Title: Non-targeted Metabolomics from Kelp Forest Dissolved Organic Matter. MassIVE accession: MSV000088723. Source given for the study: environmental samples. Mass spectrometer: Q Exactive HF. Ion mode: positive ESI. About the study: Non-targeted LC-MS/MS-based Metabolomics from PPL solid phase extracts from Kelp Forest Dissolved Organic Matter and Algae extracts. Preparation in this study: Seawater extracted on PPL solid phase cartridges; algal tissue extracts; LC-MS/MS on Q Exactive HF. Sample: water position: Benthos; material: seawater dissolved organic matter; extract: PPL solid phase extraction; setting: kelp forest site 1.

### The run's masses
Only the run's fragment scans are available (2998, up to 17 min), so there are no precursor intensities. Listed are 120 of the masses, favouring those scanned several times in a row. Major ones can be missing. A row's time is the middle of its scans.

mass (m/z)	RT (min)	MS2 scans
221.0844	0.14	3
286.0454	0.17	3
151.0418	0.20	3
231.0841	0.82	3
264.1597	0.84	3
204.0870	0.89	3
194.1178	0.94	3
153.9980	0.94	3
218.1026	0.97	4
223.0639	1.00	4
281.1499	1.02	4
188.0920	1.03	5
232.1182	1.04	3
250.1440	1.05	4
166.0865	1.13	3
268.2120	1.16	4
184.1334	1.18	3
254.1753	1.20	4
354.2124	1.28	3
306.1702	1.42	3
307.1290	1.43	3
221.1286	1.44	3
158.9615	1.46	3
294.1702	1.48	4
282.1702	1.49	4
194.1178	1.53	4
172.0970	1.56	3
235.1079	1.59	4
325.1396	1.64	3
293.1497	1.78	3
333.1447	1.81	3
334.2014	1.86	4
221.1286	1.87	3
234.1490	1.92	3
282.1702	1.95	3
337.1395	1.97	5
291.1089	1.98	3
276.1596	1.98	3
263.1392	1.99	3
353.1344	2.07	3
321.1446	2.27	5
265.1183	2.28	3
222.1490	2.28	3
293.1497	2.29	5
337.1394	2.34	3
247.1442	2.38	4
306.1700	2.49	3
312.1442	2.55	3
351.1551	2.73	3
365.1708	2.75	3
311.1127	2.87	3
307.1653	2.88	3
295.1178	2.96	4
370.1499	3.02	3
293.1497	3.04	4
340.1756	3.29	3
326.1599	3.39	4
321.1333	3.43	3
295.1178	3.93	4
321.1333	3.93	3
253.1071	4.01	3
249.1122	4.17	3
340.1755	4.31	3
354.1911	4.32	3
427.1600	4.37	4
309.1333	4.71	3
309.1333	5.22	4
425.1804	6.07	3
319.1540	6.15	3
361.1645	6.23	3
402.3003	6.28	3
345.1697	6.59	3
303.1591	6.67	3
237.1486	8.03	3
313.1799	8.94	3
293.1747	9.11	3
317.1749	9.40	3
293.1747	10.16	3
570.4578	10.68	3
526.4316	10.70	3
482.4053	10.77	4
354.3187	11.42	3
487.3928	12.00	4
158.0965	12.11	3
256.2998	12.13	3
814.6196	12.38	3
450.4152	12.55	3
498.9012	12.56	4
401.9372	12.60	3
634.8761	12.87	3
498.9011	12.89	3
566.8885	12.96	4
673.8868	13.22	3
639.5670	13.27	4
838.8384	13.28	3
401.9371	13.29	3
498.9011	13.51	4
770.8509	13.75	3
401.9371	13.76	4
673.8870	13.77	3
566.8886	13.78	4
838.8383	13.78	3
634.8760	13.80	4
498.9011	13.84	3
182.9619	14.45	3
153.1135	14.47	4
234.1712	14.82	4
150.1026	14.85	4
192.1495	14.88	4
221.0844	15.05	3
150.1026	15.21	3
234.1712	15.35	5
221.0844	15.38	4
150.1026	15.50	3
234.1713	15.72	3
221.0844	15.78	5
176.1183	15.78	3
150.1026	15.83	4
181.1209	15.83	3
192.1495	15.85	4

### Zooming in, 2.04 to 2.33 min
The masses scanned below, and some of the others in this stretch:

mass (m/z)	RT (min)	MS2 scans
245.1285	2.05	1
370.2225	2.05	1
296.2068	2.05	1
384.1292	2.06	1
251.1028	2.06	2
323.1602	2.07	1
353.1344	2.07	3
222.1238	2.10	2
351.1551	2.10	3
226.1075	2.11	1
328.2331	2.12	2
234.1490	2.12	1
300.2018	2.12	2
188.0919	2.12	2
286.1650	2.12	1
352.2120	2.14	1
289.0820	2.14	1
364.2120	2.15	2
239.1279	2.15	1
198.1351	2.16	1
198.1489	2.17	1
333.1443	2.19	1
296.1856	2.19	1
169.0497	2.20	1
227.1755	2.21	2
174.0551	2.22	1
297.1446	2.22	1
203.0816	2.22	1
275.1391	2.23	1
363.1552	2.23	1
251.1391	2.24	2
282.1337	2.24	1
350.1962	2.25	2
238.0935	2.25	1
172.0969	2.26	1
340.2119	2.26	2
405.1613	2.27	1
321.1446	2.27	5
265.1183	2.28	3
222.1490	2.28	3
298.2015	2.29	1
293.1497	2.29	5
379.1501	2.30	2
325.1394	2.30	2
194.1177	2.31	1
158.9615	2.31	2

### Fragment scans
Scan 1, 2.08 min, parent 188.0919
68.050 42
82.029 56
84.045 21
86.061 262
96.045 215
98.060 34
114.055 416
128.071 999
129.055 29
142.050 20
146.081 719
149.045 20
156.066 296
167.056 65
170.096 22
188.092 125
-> Ion formula C8H14NO4+; adduct and structure open.
Peak assignments:
- 68.050: C4H6N+ (loss of C4H8O4)
- 82.029: C4H4NO+ (loss of C4H10O3)
- 86.061: C4H8NO+ (loss of C4H6O3)
- 96.045: C5H6NO+ (loss of C3H8O3)
- 114.055: C5H8NO2+ (loss of C3H6O2)
- 128.071: C6H10NO2+ (loss of C2H4O2)
- 146.081: C6H12NO3+ (loss of C2H2O)
- 156.066: C7H10NO3+ (loss of CH4O)
- 188.092: C8H14NO4+ (precursor)

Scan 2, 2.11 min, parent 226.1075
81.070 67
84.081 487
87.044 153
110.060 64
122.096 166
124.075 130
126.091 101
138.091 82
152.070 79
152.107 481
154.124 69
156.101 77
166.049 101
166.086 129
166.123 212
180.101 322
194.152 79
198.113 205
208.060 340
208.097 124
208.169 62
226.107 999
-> Ion formula C11H16NO4+; adduct and structure open.
Peak assignments:
- 81.070: C6H9+ (loss of C5H7NO4)
- 84.081: C5H10N+ (loss of C6H6O4)
- 87.044: C4H7O2+ (loss of C7H9NO2)
- 110.060: C6H8NO+ (loss of C5H8O3)
- 122.096: C8H12N+ (loss of C3H4O4)
- 124.075: C7H10NO+ (loss of C4H6O3)
- 126.091: C7H12NO+ (loss of C4H4O3)
- 138.091: C8H12NO+ (loss of C3H4O3)
- 152.070: C8H10NO2+ (loss of C3H6O2)
- 152.107: C9H14NO+ (loss of C2H2O3)
- 154.124: C9H16NO+ (loss of C2O3)
- 166.049: C8H8NO3+ (loss of C3H8O)
- 166.086: C9H12NO2+ (loss of C2H4O2)
- 198.113: C10H16NO3+ (loss of CO)
- 208.097: C11H14NO3+ (loss of H2O)
- 226.107: C11H16NO4+ (precursor)

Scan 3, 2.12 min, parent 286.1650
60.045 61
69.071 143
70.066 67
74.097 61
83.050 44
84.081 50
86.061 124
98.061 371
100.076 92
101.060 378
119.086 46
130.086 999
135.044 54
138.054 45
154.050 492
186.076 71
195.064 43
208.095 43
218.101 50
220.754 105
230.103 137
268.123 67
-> Ion formula C14H24NO5+; adduct and structure open.
Peak assignments:
- 60.045: C2H6NO+
- 69.071: C5H9+
- 70.066: C4H8N+
- 74.097: C4H12N+
- 83.050: C5H7O+
- 84.081: C5H10N+
- 86.061: C4H8NO+
- 98.061: C5H8NO+ (loss of C9H16O4)
- 100.076: C5H10NO+ (loss of C9H14O4)
- 101.060: C5H9O2+ (loss of C9H15NO3)
- 119.086: C9H11+ (loss of C5H13NO5)
- 130.086: C6H12NO2+ (loss of C8H12O3)
- 135.044: C8H7O2+
- 138.054: C7H8NO2+ (loss of C7H16O3)
- 154.050: C7H8NO3+ (loss of C7H16O2)
- 186.076: C8H12NO4+ (loss of C6H12O)
- 230.103: C10H16NO5+ (loss of C4H8)

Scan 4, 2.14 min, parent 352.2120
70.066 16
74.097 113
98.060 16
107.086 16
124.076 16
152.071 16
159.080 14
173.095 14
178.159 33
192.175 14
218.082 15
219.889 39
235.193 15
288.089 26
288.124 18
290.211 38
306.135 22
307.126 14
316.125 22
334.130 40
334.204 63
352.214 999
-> Ion formula C19H30NO5+; adduct and structure open.

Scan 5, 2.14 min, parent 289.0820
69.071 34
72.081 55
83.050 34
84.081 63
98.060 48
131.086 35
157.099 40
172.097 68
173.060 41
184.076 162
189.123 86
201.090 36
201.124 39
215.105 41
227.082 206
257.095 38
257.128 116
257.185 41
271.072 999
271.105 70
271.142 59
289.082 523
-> Tentative composition C14H13N2O5+.
Peak assignments:
- 98.060: C5H8NO+ (loss of C9H5NO4)
- 173.060: C11H9O2+ (loss of C3H4N2O3)
- 184.076: C12H10NO+ (loss of C2H3NO4)
- 227.082: C13H11N2O2+ (loss of CH2O3)
- 271.072: C14H11N2O4+ (loss of H2O)
- 289.082: C14H13N2O5+ (precursor)

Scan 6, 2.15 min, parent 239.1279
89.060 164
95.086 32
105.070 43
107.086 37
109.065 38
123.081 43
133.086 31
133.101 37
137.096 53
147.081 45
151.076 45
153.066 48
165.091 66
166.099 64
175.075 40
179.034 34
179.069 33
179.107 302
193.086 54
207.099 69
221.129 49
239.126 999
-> Losses from the precursor: C2H6O to 193.086, C2H4O2 to 179.107, C5H8O4 to 107.086. Candidate ion formulas, none certain: C13H19O4+ 0.59. Top candidate: [M+H]+ of C13H18O4. If C13H19O4+: fragment formulas: 193.086 C11H13O3+, 179.107 C11H15O2+, 175.075 C11H11O2+, 165.091 C10H13O2+, 151.076 C9H11O2+, 147.081 C10H11O+, 137.096 C9H13O+, 133.101 C10H13+, 133.086 C6H13O3+, 123.081 C8H11O+, 109.065 C7H9O+, 107.086 C8H11+, 105.070 C8H9+, 95.086 C7H11+, 89.060 C4H9O2+. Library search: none. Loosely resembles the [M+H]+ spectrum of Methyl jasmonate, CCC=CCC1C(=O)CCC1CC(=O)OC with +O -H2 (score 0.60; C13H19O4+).

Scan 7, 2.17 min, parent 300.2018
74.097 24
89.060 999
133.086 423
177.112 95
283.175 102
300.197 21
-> Hexaethylene glycol, OCCOCCOCCOCCOCCOCCO; C12H26O7, [M+NH4]+. No standard was run. Class: Organooxygen compounds.
Candidates for C12H26O7 [M+NH4]+, with the chance of each:
- Hexaethylene glycol, OCCOCCOCCOCCOCCOCCO: 94%
- other: 6%
Peak assignments:
- 89.060: C4H9O2+ from *CCOCCO
- 133.086: C6H13O3+ from *CCOCCOCCO
- 283.175: C12H27O7+ (loss of NH3)

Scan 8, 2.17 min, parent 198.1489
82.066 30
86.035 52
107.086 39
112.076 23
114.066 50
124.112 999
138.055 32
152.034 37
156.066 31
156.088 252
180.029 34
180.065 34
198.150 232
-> Ion formula C11H20NO2+; adduct and structure open.
Peak assignments:
- 124.112: C8H14N+ (loss of C3H6O2)
- 198.150: C11H20NO2+ (precursor)

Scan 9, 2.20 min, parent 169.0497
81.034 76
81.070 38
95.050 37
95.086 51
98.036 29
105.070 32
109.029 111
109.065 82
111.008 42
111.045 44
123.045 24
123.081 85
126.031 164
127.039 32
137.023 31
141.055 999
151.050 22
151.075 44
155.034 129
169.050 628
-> Likely formula C8H8O4 ([M+H]+, ion C8H9O4+).
Peak assignments:
- 81.034: C5H5O+ (loss of C3H4O3)
- 109.029: C6H5O2+ (loss of C2H4O2)
- 111.008: C5H3O3+ (loss of C3H6O)
- 111.045: C6H7O2+ (loss of C2H2O2)
- 126.031: C6H6O3+•
- 141.055: C7H9O3+ (loss of CO)
- 155.034: C7H7O4+ (loss of CH2)
- 169.050: C8H9O4+ (precursor)

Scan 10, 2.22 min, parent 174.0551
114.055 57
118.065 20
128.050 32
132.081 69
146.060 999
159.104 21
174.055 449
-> Ion formula C10H8NO2+; adduct and structure open.
Peak assignments:
- 146.060: C9H8NO+ (loss of CO)
- 174.055: C10H8NO2+ (precursor)

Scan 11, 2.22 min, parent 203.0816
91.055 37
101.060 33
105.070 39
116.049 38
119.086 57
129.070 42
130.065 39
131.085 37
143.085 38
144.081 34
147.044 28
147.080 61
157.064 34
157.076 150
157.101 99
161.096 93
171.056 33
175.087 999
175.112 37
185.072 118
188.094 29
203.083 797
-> Ion formula C11H11N2O2+; adduct and structure open.
Peak assignments:
- 119.086: C9H11+ (loss of C2N2O2)
- 129.070: C10H9+ (loss of CH2N2O2)
- 147.080: C10H11O+ (loss of CN2O)
- 157.076: C10H9N2+ (loss of CH2O2)
- 175.087: C10H11N2O+ (loss of CO)
- 185.072: C11H9N2O+ (loss of H2O)
- 203.083: C11H11N2O2+ (precursor)

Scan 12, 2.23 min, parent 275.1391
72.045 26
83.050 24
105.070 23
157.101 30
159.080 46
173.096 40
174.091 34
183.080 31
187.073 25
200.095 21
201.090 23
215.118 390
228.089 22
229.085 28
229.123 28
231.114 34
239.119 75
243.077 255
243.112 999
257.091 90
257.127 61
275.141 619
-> Ion formula C15H19N2O3+; adduct and structure open. This ion alone may not settle the call.
Peak assignments:
- 159.080: C11H11O+ (loss of C4H8N2O2)
- 215.118: C13H15N2O+ (loss of C2H4O2)
- 239.119: C15H15N2O+ (loss of 2 H2O)
- 243.112: C14H15N2O2+ (loss of CH4O)
- 275.141: C15H19N2O3+ (precursor)

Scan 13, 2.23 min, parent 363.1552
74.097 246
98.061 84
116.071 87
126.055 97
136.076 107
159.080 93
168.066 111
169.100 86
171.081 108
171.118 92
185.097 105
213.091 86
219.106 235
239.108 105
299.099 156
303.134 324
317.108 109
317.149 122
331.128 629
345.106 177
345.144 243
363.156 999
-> Tentative composition C18H23N2O6+.
Peak assignments:
- 74.097: C4H12N+
- 98.061: C5H8NO+
- 116.071: C5H10NO2+
- 126.055: C6H8NO2+
- 136.076: C8H10NO+
- 159.080: C11H11O+
- 168.066: C8H10NO3+ (loss of C10H13NO3)
- 171.081: C12H11O+ (loss of C6H12N2O5)
- 171.118: C13H15+ (loss of C5H8N2O6)
- 185.097: C13H13O+ (loss of C5H10N2O5)
- 213.091: C14H13O2+ (loss of C4H10N2O4)
- 219.106: C16H13N+•
- 239.108: C16H15O2+ (loss of C2H8N2O4)
- 303.134: C16H19N2O4+ (loss of C2H4O2)
- 317.149: C17H21N2O4+ (loss of CH2O2)
- 363.156: C18H23N2O6+ (precursor)

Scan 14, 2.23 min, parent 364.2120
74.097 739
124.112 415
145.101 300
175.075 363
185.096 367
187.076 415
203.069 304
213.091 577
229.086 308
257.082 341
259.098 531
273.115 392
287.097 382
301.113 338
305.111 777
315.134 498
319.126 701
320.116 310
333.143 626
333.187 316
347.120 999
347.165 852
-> Tentative composition C20H30NO5+. Some main peaks are unassigned, so the spectrum may be mixed.

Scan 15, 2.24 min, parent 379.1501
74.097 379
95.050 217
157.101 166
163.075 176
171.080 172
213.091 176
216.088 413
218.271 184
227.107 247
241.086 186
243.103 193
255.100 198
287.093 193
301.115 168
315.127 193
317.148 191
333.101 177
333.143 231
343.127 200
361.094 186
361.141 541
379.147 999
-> Losses from the precursor: H2O to 361.141. Fragments with one fitting formula: 95.050 C6H7O+, 74.097 C4H12N+. No formula scored well. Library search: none.

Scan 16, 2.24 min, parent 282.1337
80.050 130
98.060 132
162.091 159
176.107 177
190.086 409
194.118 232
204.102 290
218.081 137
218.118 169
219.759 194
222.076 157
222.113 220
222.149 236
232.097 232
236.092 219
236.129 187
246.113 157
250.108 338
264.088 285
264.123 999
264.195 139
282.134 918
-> Likely formula C14H19NO5 ([M+H]+, ion C14H20NO5+).
Peak assignments:
- 80.050: C5H6N+
- 98.060: C5H8NO+ (loss of C9H12O4)
- 162.091: C10H12NO+ (loss of C4H8O4)
- 176.107: C11H14NO+ (loss of C3H6O4)
- 190.086: C11H12NO2+ (loss of C3H8O3)
- 194.118: C11H16NO2+ (loss of C3H4O3)
- 204.102: C12H14NO2+ (loss of C2H6O3)
- 218.081: C12H12NO3+
- 218.118: C13H16NO2+ (loss of CH2O2 + H2O)
- 222.076: C11H12NO4+ (loss of C3H8O)
- 222.113: C12H16NO3+ (loss of C2H4O2)
- 232.097: C13H14NO3+
- 236.092: C12H14NO4+ (loss of C2H6O)
- 236.129: C13H18NO3+ (loss of CH2O2)
- 246.113: C14H16NO3+ (loss of 2 H2O)
- 250.108: C13H16NO4+ (loss of CH4O)
- 264.123: C14H18NO4+ (loss of H2O)
- 282.134: C14H20NO5+ (precursor)

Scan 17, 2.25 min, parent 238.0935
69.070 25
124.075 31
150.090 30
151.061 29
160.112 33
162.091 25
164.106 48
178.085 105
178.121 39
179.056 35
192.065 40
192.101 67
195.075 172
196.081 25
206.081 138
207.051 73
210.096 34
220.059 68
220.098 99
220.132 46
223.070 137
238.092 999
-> Losses from the precursor: CH5N to 207.051. No formula scored well. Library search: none.

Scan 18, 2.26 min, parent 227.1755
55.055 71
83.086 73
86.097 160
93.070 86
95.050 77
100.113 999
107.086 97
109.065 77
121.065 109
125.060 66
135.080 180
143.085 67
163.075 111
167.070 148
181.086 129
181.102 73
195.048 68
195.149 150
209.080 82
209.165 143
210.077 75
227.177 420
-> Ion formula C12H23N2O2+; adduct and structure open.
Peak assignments:
- 55.055: C4H7+ (loss of C8H16N2O2)
- 83.086: C6H11+ (loss of C6H12N2O2)
- 86.097: C5H12N+ (loss of C7H11NO2)
- 93.070: C7H9+ (loss of C5H14N2O2)
- 95.050: C6H7O+ (loss of C6H16N2O)
- 100.113: C6H14N+ (loss of C6H9NO2)
- 107.086: C8H11+ (loss of C4H12N2O2)
- 109.065: C7H9O+ (loss of C5H14N2O)
- 121.065: C8H9O+
- 125.060: C7H9O2+ (loss of C5H14N2)
- 135.080: C9H11O+
- 195.149: C11H19N2O+ (loss of CH4O)
- 209.165: C12H21N2O+ (loss of H2O)
- 227.177: C12H23N2O2+ (precursor)

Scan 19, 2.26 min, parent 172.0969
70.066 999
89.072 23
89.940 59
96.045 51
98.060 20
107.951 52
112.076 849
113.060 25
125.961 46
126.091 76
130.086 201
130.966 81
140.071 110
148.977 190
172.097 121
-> Likely formula C8H13NO3 ([M+H]+, ion C8H14NO3+).
Peak assignments:
- 70.066: C4H8N+ (loss of C4H6O3)
- 96.045: C5H6NO+ (loss of C3H8O2)
- 112.076: C6H10NO+ (loss of C2H4O2)
- 126.091: C7H12NO+ (loss of CH2O2)
- 130.086: C6H12NO2+ (loss of C2H2O)
- 140.071: C7H10NO2+ (loss of CH4O)
- 172.097: C8H14NO3+ (precursor)

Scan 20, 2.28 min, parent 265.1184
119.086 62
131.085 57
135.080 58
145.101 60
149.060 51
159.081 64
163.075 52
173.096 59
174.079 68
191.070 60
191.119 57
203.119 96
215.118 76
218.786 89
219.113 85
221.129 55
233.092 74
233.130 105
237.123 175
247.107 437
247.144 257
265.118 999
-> Likely formula C13H16N2O4 ([M+H]+, ion C13H17N2O4+).
Peak assignments:
- 119.086: C9H11+ (loss of C4H6N2O4)
- 131.085: C10H11+ (loss of C3H6N2O4)
- 135.080: C9H11O+ (loss of C4H6N2O3)
- 145.101: C11H13+ (loss of C2H4N2O4)
- 149.060: C9H9O2+ (loss of C4H8N2O2)
- 159.081: C11H11O+ (loss of C2H6N2O3)
- 163.075: C10H11O2+ (loss of C3H6N2O2)
- 173.096: C12H13O+ (loss of CH4N2O3)
- 174.079: C10H10N2O+•
- 191.070: C11H11O3+ (loss of C2H6N2O)
- 191.119: C11H15N2O+ (loss of C2H2O3)
- 203.119: C12H15N2O+ (loss of CH2O3)
- 219.113: C12H15N2O2+ (loss of CH2O2)
- 221.129: C12H17N2O2+ (loss of CO2)
- 233.092: C12H13N2O3+ (loss of CH4O)
- 237.123: C12H17N2O3+ (loss of CO)
- 265.118: C13H17N2O4+ (precursor)

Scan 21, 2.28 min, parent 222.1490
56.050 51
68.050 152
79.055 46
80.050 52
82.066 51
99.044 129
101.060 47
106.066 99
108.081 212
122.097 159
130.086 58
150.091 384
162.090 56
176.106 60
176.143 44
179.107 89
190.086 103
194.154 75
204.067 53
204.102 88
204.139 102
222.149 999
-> Ion formula C13H20NO2+; adduct and structure open.
Peak assignments:
- 56.050: C3H6N+ (loss of C10H14O2)
- 68.050: C4H6N+ (loss of C9H14O2)
- 79.055: C6H7+ (loss of C7H13NO2)
- 80.050: C5H6N+ (loss of C8H14O2)
- 82.066: C5H8N+ (loss of C8H12O2)
- 99.044: C5H7O2+ (loss of C8H13N)
- 101.060: C5H9O2+ (loss of C8H11N)
- 106.066: C7H8N+ (loss of C6H12O2)
- 108.081: C7H10N+ (loss of C6H10O2)
- 122.097: C8H12N+ (loss of C5H8O2)
- 130.086: C6H12NO2+ (loss of C7H8)
- 150.091: C9H12NO+ (loss of C4H8O)
- 176.143: C12H18N+ (loss of CH2O2)
- 179.107: C11H15O2+ (loss of C2H5N)
- 194.154: C12H20NO+ (loss of CO)
- 204.139: C13H18NO+ (loss of H2O)
- 222.149: C13H20NO2+ (precursor)

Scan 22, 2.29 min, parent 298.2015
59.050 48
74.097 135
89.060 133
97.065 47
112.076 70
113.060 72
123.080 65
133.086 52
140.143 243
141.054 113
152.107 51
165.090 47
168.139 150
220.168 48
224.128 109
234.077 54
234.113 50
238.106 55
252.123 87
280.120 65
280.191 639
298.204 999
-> Ion formula C16H28NO4+; adduct and structure open.
Peak assignments:
- 59.050: C3H7O+
- 74.097: C4H12N+
- 97.065: C6H9O+
- 112.076: C6H10NO+ (loss of C10H18O3)
- 113.060: C6H9O2+ (loss of C10H19NO2)
- 123.080: C8H11O+ (loss of C8H17NO3)
- 140.143: C9H18N+ (loss of C7H10O4)
- 141.054: C7H9O3+ (loss of C9H19NO)
- 152.107: C9H14NO+ (loss of C7H14O3)
- 168.139: C10H18NO+ (loss of C6H10O3)
- 224.128: C12H18NO3+ (loss of C4H10O)
- 280.191: C16H26NO3+ (loss of H2O)
- 298.204: C16H28NO4+ (precursor)

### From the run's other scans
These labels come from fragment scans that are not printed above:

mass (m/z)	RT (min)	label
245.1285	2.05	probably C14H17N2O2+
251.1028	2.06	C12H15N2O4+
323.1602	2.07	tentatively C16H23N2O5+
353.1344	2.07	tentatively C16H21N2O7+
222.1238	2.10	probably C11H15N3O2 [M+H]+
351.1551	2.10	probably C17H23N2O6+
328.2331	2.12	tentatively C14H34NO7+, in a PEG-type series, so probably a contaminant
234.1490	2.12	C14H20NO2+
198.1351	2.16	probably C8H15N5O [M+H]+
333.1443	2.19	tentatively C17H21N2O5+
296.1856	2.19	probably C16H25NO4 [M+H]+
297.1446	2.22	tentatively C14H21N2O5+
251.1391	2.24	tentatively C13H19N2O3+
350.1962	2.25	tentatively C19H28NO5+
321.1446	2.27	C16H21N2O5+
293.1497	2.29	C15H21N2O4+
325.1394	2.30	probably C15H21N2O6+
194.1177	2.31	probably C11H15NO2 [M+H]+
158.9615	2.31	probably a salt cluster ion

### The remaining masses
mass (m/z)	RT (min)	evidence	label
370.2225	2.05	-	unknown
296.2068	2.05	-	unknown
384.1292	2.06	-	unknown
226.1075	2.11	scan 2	C11H16NO4+
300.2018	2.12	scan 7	Hexaethylene glycol, C12H26O7 [M+NH4]+, usually a lab contaminant
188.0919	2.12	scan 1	C8H14NO4+
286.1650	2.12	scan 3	C14H24NO5+
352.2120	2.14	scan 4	probably C19H30NO5+
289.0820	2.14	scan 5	tentatively C14H13N2O5+
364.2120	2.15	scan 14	tentatively C20H30NO5+ (the spectrum may be mixed)
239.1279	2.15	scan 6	unknown
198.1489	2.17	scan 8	C11H20NO2+
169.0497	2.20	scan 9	probably C8H8O4 [M+H]+
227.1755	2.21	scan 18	C12H23N2O2+
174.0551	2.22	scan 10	C10H8NO2+
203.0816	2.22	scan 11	C11H11N2O2+
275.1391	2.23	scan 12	probably C15H19N2O3+
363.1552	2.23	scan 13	tentatively C18H23N2O6+
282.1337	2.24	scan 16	probably C14H19NO5 [M+H]+
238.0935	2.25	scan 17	unknown
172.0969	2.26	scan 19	probably C8H13NO3 [M+H]+
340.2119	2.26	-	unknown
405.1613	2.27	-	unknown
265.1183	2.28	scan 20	probably C13H16N2O4 [M+H]+
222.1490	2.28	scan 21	C13H20NO2+
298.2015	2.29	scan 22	C16H28NO4+
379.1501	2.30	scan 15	unknown